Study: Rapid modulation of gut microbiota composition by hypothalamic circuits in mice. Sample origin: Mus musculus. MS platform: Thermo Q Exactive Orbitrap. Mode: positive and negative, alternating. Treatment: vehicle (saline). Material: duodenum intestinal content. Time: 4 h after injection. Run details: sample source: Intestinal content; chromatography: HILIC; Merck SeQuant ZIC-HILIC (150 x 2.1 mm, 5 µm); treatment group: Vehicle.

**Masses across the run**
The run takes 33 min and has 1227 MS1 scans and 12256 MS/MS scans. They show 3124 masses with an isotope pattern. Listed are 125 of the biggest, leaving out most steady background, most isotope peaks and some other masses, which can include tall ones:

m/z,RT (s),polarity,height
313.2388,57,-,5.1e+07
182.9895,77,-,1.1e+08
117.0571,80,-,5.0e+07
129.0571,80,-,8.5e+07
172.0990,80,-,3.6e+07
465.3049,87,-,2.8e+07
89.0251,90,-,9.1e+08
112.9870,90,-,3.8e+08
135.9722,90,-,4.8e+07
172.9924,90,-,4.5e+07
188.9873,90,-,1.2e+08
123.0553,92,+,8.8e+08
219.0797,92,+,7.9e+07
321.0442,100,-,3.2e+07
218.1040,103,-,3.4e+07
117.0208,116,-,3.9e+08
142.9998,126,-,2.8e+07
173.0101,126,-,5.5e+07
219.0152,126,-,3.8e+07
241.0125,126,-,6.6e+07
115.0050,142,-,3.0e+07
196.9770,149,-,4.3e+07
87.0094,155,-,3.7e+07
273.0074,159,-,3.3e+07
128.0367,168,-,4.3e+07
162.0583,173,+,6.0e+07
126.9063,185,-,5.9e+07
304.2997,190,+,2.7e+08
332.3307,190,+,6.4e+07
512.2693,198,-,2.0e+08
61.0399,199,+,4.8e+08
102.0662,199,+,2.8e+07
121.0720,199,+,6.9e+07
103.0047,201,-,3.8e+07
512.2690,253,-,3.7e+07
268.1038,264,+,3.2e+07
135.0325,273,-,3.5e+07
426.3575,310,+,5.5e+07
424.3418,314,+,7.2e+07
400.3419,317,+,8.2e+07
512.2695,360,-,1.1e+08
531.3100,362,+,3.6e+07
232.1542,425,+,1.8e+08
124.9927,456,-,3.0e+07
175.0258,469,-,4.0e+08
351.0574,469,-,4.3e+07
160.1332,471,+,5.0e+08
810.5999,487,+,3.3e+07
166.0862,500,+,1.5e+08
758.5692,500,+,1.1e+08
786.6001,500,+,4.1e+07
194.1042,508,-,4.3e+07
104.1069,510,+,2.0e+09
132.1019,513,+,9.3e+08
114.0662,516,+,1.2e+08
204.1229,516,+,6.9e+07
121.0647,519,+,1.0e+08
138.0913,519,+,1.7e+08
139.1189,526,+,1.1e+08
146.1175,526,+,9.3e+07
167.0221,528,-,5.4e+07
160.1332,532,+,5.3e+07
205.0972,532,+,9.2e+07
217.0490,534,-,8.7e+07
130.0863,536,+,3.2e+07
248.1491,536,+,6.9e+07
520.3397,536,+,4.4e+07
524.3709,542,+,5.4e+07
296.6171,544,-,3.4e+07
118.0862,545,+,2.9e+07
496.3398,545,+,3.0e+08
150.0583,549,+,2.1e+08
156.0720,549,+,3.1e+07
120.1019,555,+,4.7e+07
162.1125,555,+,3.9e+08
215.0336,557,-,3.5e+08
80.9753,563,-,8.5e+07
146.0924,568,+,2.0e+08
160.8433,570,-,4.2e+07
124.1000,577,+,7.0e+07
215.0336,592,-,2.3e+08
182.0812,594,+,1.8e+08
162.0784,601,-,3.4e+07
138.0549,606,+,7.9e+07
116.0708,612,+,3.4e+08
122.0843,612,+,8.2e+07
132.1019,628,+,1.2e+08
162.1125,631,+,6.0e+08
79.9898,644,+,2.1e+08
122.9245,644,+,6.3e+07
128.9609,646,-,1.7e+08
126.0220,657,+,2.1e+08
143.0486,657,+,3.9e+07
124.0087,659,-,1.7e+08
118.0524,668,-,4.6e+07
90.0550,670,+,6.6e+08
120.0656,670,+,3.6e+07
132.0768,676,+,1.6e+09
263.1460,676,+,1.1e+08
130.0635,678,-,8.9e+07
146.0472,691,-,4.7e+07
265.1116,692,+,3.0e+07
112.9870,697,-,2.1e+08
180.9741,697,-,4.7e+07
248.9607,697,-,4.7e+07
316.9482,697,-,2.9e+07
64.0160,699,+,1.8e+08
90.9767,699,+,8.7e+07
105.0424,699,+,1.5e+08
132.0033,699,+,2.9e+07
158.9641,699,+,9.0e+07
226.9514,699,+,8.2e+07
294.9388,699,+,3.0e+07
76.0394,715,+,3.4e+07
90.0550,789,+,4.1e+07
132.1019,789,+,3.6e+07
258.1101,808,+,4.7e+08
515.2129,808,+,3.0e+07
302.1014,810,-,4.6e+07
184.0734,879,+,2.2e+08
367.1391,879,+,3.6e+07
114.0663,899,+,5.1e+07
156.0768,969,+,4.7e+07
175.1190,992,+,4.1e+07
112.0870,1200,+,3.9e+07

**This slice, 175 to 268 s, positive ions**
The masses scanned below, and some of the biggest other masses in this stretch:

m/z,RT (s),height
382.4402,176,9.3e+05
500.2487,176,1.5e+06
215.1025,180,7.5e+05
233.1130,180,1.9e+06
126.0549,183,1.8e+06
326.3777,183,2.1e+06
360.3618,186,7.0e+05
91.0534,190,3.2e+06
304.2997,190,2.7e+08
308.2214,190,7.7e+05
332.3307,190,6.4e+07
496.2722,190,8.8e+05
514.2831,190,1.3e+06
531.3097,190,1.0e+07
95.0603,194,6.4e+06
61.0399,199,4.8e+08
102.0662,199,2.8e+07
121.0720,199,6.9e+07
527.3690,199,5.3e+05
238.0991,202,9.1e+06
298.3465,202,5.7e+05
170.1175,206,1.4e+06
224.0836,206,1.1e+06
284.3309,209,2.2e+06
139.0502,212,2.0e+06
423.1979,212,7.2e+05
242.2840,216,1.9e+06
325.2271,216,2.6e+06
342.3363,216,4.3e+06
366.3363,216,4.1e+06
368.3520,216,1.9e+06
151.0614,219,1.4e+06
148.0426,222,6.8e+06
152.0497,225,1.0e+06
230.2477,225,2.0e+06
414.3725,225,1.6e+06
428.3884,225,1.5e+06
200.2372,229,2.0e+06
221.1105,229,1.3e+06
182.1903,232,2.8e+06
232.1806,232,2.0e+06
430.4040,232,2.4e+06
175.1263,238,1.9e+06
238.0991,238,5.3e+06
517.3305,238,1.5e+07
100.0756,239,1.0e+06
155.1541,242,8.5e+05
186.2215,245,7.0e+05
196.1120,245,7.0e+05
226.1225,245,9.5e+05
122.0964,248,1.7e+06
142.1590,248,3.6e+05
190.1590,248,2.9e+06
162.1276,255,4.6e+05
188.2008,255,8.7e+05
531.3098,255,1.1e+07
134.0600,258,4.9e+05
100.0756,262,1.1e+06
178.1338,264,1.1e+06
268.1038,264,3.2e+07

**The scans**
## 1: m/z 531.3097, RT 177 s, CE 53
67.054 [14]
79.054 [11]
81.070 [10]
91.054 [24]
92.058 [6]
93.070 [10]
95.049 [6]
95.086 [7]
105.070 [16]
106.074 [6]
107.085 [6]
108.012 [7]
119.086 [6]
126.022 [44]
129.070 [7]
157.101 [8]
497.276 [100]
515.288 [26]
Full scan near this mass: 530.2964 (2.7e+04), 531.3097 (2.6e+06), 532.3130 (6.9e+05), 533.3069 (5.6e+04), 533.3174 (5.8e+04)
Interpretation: Ion formula probably C26H47N2O7S+. Another ion of the same compound would help confirm this.

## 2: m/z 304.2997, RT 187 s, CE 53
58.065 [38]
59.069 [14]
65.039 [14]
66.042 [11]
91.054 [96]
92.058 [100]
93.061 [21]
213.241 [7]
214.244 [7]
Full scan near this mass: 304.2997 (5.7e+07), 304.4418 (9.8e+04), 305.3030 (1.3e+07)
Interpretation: Ion formula C21H38N+; adduct and structure open.
Assigned peaks:
91.054 C7H7+
65.039 C5H5+
58.065 C3H8N+

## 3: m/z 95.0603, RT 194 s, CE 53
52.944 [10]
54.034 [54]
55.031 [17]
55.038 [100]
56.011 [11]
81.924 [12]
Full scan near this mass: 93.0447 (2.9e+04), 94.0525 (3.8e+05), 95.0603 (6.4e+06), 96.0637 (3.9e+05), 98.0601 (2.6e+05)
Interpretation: Ion formula C5H7N2+; adduct and structure open. Much of the strong signal is not assigned to this ion.

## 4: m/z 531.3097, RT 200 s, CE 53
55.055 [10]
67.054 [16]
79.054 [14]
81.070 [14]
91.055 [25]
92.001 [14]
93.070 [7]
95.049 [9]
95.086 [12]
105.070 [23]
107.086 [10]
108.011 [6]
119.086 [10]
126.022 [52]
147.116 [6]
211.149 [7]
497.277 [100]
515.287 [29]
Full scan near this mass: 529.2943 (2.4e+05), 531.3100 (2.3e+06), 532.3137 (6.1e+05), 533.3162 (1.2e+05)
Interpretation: Ion formula probably C26H47N2O7S+. Another ion of the same compound would help confirm this.
Assigned peaks:
211.149 C16H19+
147.116 C11H15+
126.022 C2H8NO3S+
119.086 C9H11+
108.011 C2H6NO2S+
107.086 C8H11+
105.070 C8H9+
95.086 C7H11+
95.049 C6H7O+
93.070 C7H9+
92.001 C4N2O+•
91.055 C7H7+
81.070 C6H9+
79.054 C6H7+
67.054 C5H7+
55.055 C4H7+

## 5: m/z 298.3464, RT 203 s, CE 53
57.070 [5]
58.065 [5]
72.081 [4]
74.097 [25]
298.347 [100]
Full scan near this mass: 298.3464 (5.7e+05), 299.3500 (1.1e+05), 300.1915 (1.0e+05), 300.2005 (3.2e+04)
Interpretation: Ion formula C20H44N+; adduct and structure open.
Assigned peaks:
298.347 C20H44N+ (precursor)
74.097 C4H12N+
72.081 C4H10N+
58.065 C3H8N+
57.070 C4H9+

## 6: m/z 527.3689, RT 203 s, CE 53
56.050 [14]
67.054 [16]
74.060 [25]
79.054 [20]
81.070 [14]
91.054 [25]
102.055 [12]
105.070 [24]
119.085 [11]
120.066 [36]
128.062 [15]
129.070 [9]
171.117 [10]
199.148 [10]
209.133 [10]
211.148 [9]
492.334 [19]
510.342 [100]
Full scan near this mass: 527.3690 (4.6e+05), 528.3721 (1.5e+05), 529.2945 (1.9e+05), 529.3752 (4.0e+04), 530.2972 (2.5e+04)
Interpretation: Ion formula probably C28H51N2O7+.
Assigned peaks:
510.342 C28H48NO7+ (loss of NH3)
492.334 C28H46NO6+ (loss of H2O + NH3)
211.148 C16H19+
209.133 C16H17+
199.148 C15H19+
171.117 C13H15+
129.070 C10H9+
128.062 C10H8+•
120.066 C4H10NO3+
119.085 C9H11+
105.070 C8H9+
102.055 C4H8NO2+
91.054 C7H7+
81.070 C6H9+
79.054 C6H7+
74.060 C3H8NO+
67.054 C5H7+
56.050 C3H6N+

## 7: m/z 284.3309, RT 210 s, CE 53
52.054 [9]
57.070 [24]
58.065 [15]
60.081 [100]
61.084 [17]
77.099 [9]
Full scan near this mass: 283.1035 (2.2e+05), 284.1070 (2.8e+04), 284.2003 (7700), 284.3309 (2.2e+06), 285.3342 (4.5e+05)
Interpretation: [M]+ of C19H42N; probably cetrimonium, CCCCCCCCCCCCCCCC[N+](C)(C)C or a near isomer. Likely class: Organonitrogen compounds.
Assigned peaks:
60.081 C3H10N+
58.065 C3H8N+
57.070 C4H9+

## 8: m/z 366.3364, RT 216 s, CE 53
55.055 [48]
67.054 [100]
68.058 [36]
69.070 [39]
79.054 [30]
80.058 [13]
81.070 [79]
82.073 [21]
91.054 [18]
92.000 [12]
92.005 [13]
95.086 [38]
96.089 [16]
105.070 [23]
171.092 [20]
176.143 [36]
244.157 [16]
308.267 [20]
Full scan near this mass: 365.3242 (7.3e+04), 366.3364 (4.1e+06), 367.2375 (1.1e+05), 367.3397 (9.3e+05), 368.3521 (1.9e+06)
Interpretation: Ion formula probably C23H44NO2+.
Assigned peaks:
176.143 C12H18N+
105.070 C8H9+
95.086 C7H11+
91.054 C7H7+
81.070 C6H9+
79.054 C6H7+
69.070 C5H9+
67.054 C5H7+
55.055 C4H7+

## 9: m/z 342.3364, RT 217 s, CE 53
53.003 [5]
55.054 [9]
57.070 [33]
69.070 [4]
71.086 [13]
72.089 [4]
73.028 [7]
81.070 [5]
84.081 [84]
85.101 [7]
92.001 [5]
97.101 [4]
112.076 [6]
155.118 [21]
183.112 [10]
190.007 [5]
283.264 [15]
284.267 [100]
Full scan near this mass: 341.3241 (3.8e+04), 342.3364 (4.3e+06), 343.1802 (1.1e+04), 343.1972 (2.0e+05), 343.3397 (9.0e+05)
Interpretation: Ion formula probably C21H44NO2+.
Assigned peaks:
283.264 C18H35O2+ (loss of C3H9N)
112.076 C6H10NO+
97.101 C7H13+
85.101 C6H13+
84.081 C5H10N+
81.070 C6H9+
73.028 C3H5O2+
71.086 C5H11+
69.070 C5H9+
57.070 C4H9+
55.054 C4H7+
53.003 C3HO+

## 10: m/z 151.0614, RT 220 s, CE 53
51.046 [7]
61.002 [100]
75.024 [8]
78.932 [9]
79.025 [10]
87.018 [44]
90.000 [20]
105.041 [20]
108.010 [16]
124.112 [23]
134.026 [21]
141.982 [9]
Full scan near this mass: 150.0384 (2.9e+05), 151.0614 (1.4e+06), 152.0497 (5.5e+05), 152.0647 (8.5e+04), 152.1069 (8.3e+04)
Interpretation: Ion formula C6H7N4O+; adduct and structure open. A better scan would help confirm this. Much of the strong signal is not assigned to this ion.

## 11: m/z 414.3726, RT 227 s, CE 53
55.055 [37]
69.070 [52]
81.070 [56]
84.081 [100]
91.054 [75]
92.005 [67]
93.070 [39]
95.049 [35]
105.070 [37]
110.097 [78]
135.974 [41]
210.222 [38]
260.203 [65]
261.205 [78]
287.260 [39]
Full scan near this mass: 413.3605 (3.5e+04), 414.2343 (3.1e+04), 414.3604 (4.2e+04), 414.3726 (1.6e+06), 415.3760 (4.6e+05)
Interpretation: Ion formula probably C28H48NO+. A better scan would help confirm this.
Assigned peaks:
210.222 C14H28N+
110.097 C7H12N+
105.070 C8H9+
95.049 C6H7O+
93.070 C7H9+
91.054 C7H7+
84.081 C5H10N+
81.070 C6H9+
69.070 C5H9+
55.055 C4H7+

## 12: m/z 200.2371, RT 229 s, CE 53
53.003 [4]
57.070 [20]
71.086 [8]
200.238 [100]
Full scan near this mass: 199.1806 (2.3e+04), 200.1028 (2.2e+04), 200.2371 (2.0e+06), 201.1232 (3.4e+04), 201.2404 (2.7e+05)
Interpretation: Ion formula C13H30N+; adduct and structure open.
Assigned peaks:
200.238 C13H30N+ (precursor)
71.086 C5H11+
57.070 C4H9+

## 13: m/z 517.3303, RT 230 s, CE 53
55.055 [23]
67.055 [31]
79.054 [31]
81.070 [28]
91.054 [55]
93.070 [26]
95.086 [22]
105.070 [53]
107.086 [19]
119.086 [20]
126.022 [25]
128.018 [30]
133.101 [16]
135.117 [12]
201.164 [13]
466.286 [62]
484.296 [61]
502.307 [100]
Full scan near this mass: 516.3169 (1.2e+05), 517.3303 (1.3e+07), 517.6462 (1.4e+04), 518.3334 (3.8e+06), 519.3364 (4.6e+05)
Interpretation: C26H49N2O6S+; most likely C26H45NO6S as [M+NH4]+. No structure assigned.
Assigned peaks:
502.307 C25H46N2O6S+•
484.296 C25H44N2O5S+•
466.286 C25H42N2O4S+•
201.164 C15H21+
135.117 C10H15+
133.101 C10H13+
126.022 C2H8NO3S+
119.086 C9H11+
107.086 C8H11+
105.070 C8H9+
95.086 C7H11+
93.070 C7H9+
91.054 C7H7+
81.070 C6H9+
79.054 C6H7+
67.055 C5H7+
55.055 C4H7+
Possible structures for C26H45NO6S [M+NH4]+ (probability):
11% Taurodeoxycholic acid, CC(CCC(=O)NCCS(=O)(=O)O)C1CCC2C3CCC4CC(O)CCC4(C)C3CC(O)C12C
89% none of these

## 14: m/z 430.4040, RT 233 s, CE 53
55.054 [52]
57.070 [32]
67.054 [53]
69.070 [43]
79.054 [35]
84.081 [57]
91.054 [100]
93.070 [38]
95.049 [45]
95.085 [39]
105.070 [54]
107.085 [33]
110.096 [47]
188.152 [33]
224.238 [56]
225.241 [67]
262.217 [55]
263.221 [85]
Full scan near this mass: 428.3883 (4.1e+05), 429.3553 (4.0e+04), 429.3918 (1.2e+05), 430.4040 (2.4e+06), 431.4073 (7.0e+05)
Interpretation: Low-mass fragments fit 110.096 C7H12N+, 107.085 C8H11+, 105.070 C8H9+, 95.085 C7H11+, 95.049 C6H7O+, 93.070 C7H9+, 91.054 C7H7+, 84.081 C5H10N+, 79.054 C6H7+, 69.070 C5H9+, 67.054 C5H7+, 57.070 C4H9+, 55.054 C4H7+. Possible markers: 91.054 (benzyl or tropylium), 84.081 (lysine or pipecolate immonium).

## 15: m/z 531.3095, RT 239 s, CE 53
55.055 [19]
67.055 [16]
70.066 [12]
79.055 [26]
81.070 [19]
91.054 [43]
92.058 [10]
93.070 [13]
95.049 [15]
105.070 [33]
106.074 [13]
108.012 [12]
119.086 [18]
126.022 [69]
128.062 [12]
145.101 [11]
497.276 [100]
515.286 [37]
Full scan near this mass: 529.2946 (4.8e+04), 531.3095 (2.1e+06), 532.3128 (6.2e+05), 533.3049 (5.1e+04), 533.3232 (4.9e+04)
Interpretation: Ion formula probably C26H47N2O7S+. Another ion of the same compound would help confirm this.
Assigned peaks:
145.101 C11H13+
128.062 C10H8+•
126.022 C2H8NO3S+
119.086 C9H11+
108.012 C2H6NO2S+
105.070 C8H9+
95.049 C6H7O+
93.070 C7H9+
91.054 C7H7+
81.070 C6H9+
79.055 C6H7+
70.066 C4H8N+
67.055 C5H7+
55.055 C4H7+

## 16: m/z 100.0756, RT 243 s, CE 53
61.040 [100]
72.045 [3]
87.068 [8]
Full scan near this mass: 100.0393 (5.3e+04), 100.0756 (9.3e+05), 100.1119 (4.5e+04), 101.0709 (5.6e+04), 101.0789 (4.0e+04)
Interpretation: Ion formula C5H10NO+; adduct and structure open. Much of the strong signal is not assigned to this ion.

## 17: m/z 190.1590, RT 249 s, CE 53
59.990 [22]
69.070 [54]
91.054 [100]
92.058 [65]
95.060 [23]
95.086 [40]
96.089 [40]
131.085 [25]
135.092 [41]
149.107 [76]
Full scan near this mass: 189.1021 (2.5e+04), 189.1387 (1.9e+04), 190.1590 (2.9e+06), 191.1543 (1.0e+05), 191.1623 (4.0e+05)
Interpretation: Ion formula C13H20N+; adduct and structure open. A better scan would help confirm this. Much of the strong signal is not assigned to this ion.

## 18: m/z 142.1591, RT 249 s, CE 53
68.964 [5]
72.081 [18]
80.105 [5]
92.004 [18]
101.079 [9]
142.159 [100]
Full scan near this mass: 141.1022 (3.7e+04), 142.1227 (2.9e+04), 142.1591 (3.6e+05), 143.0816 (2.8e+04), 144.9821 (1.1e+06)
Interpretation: Ion formula C9H20N+; adduct and structure open.

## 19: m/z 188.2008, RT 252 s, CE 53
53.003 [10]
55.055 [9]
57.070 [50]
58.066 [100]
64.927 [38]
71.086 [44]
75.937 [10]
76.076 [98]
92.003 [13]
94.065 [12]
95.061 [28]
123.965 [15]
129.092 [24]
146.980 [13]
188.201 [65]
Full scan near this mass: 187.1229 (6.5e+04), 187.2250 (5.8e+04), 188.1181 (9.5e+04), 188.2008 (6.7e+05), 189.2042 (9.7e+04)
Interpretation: C11H26NO+; most likely C11H25NO as [M+H]+. No structure assigned. Likely class: Organonitrogen compounds.
Assigned peaks:
188.201 C11H26NO+ (precursor)
76.076 C3H10NO+
71.086 C5H11+
58.066 C3H8N+
57.070 C4H9+
55.055 C4H7+

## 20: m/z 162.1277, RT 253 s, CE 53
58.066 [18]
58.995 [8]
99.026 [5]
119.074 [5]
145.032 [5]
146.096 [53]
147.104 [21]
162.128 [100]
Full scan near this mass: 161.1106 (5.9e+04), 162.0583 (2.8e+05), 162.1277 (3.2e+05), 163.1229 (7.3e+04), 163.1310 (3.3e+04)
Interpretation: Ion formula C11H16N+; adduct and structure open.
Assigned peaks:
162.128 C11H16N+ (precursor)
147.104 C10H13N+•
146.096 C10H12N+ (loss of CH4)
58.066 C3H8N+

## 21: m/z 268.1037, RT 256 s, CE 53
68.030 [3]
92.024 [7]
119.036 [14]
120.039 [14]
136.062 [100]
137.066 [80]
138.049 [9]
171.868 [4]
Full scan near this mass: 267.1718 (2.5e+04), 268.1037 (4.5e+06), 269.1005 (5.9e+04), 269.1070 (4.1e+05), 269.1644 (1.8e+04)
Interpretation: [M+H]+ of C10H13N5O4; best candidate, uncertain: Adenosine, Nc1ncnc2c1ncn2C1OC(CO)C(O)C1O. Likely class: Purine nucleosides.
Assigned peaks:
136.062 C5H6N5+
119.036 C5H3N4+
92.024 C4H2N3+
Possible structures for C10H13N5O4 [M+H]+ (probability):
62% Adenosine, Nc1ncnc2c1ncn2C1OC(CO)C(O)C1O
9% Nc1ncnc2c1ncn2C(CO)OC(C=O)CO
29% none of these

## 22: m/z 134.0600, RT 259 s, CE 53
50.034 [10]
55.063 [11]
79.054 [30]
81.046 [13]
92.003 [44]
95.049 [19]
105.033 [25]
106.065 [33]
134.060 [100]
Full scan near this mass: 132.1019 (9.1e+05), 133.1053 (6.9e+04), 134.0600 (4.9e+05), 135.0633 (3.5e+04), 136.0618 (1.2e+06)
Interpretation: Ion formula C8H8NO+; adduct and structure open.
Assigned peaks:
134.060 C8H8NO+ (precursor)
106.065 C7H8N+ (loss of CO)
105.033 C7H5O+ (loss of CH3N)
95.049 C6H7O+ (loss of C2HN)
79.054 C6H7+ (loss of C2HNO)

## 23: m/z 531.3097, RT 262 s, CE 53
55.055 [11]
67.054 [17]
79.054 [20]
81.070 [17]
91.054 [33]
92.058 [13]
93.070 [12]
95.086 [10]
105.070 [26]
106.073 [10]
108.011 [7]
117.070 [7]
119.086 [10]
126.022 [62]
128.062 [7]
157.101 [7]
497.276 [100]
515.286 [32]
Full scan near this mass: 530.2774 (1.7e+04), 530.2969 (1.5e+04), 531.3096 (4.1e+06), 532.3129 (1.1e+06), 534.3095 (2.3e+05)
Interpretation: Low-mass fragments fit 157.101 C12H13+, 119.086 C9H11+, 117.070 C9H9+, 105.070 C8H9+, 95.086 C7H11+, 93.070 C7H9+, 91.054 C7H7+, 81.070 C6H9+, 79.054 C6H7+, 67.054 C5H7+, 55.055 C4H7+. Possible markers: 91.054 (benzyl or tropylium).

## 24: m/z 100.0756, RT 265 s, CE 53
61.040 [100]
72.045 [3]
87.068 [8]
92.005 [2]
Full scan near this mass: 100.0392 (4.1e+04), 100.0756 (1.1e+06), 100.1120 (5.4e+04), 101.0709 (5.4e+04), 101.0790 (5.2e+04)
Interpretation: Ion formula C5H10NO+; adduct and structure open. A better scan would help confirm this. Much of the strong signal is not assigned to this ion.

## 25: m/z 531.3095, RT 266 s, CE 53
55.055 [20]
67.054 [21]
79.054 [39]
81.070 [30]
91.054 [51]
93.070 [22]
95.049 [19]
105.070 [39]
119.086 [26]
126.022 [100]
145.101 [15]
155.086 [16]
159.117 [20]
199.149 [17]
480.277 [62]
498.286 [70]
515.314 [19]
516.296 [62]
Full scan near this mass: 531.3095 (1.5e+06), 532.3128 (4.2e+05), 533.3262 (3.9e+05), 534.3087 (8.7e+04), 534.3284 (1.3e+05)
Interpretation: Low-mass fragments fit 159.117 C12H15+, 155.086 C12H11+, 145.101 C11H13+, 119.086 C9H11+, 105.070 C8H9+, 95.049 C6H7O+, 93.070 C7H9+, 91.054 C7H7+, 81.070 C6H9+, 79.054 C6H7+, 67.054 C5H7+, 55.055 C4H7+. Possible markers: 91.054 (benzyl or tropylium).

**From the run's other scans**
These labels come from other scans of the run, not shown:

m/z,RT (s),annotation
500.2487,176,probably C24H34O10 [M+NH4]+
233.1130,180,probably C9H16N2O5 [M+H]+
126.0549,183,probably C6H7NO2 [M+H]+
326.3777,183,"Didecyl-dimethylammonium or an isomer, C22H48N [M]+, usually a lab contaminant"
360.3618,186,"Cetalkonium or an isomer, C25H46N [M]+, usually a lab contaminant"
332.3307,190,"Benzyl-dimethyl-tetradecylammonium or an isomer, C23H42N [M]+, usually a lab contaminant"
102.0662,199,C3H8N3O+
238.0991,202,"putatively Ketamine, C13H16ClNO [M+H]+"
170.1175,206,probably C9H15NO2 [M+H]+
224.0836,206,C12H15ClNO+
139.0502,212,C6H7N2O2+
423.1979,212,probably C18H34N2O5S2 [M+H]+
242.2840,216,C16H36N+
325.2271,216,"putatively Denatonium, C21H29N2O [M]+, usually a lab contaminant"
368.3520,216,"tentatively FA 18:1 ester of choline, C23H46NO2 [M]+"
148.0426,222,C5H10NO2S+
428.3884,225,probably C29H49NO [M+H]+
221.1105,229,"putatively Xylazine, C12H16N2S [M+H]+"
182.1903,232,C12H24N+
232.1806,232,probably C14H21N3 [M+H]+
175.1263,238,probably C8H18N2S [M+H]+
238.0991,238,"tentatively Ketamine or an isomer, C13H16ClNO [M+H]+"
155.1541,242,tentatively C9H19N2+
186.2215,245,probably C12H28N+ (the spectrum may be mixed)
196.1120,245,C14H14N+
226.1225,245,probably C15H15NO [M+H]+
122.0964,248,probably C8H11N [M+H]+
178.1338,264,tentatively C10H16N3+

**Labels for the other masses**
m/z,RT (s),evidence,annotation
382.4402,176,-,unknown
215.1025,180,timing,probably [M+H-H2O]+ of the molecule that gives 233.1130 (C9H16N2O5)
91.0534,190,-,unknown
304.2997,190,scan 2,C21H38N+
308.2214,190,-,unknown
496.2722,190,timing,probably [M+H-H2O]+ of the molecule that gives 531.3097 (tentatively C26H43NO7S)
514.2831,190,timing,probably [M+H]+ of the molecule that gives 531.3097 (tentatively C26H43NO7S)
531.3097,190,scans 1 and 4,"tentatively C26H47N2O7S+, which with 514.2831 and 496.2722 fits [M+NH4]+ of C26H43NO7S"
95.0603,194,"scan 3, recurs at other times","probably C5H7N2+ (the spectrum may be mixed) (perhaps background, or a peak's tail)"
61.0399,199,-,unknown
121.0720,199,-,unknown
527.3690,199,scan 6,tentatively C28H51N2O7+
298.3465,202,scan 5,C20H44N+
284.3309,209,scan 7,"likely cetrimonium or an isomer, C19H42N [M]+, usually a lab contaminant"
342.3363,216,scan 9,tentatively C21H44NO2+
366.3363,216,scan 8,tentatively C23H44NO2+
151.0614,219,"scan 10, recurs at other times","probably C6H7N4O+ (the spectrum may be mixed) (perhaps background, or a peak's tail)"
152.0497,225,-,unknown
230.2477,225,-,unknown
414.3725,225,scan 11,tentatively C28H48NO+
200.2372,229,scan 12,C13H30N+
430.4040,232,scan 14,unknown
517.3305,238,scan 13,probably C26H45NO6S [M+NH4]+
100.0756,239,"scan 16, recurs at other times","probably C5H10NO+ (the spectrum may be mixed) (perhaps background, or a peak's tail)"
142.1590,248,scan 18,probably C9H20N+
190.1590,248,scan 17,probably C13H20N+ (the spectrum may be mixed)
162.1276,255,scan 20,C11H16N+
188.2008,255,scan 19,probably C11H25NO [M+H]+
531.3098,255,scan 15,tentatively C26H47N2O7S+
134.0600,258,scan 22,C8H8NO+
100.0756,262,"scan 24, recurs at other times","probably C5H10NO+ (the spectrum may be mixed) (perhaps background, or a peak's tail)"
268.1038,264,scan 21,"tentatively Adenosine, C10H13N5O4 [M+H]+"

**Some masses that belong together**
- At 180 s, 2 masses probably come from one molecule, C9H16N2O5: 233.1130 [M+H]+ and 215.1025 [M+H-H2O]+.
- At 190 s, 3 masses probably come from one molecule, C26H43NO7S: 531.3097 [M+NH4]+, 514.2831 [M+H]+ and 496.2722 [M+H-H2O]+.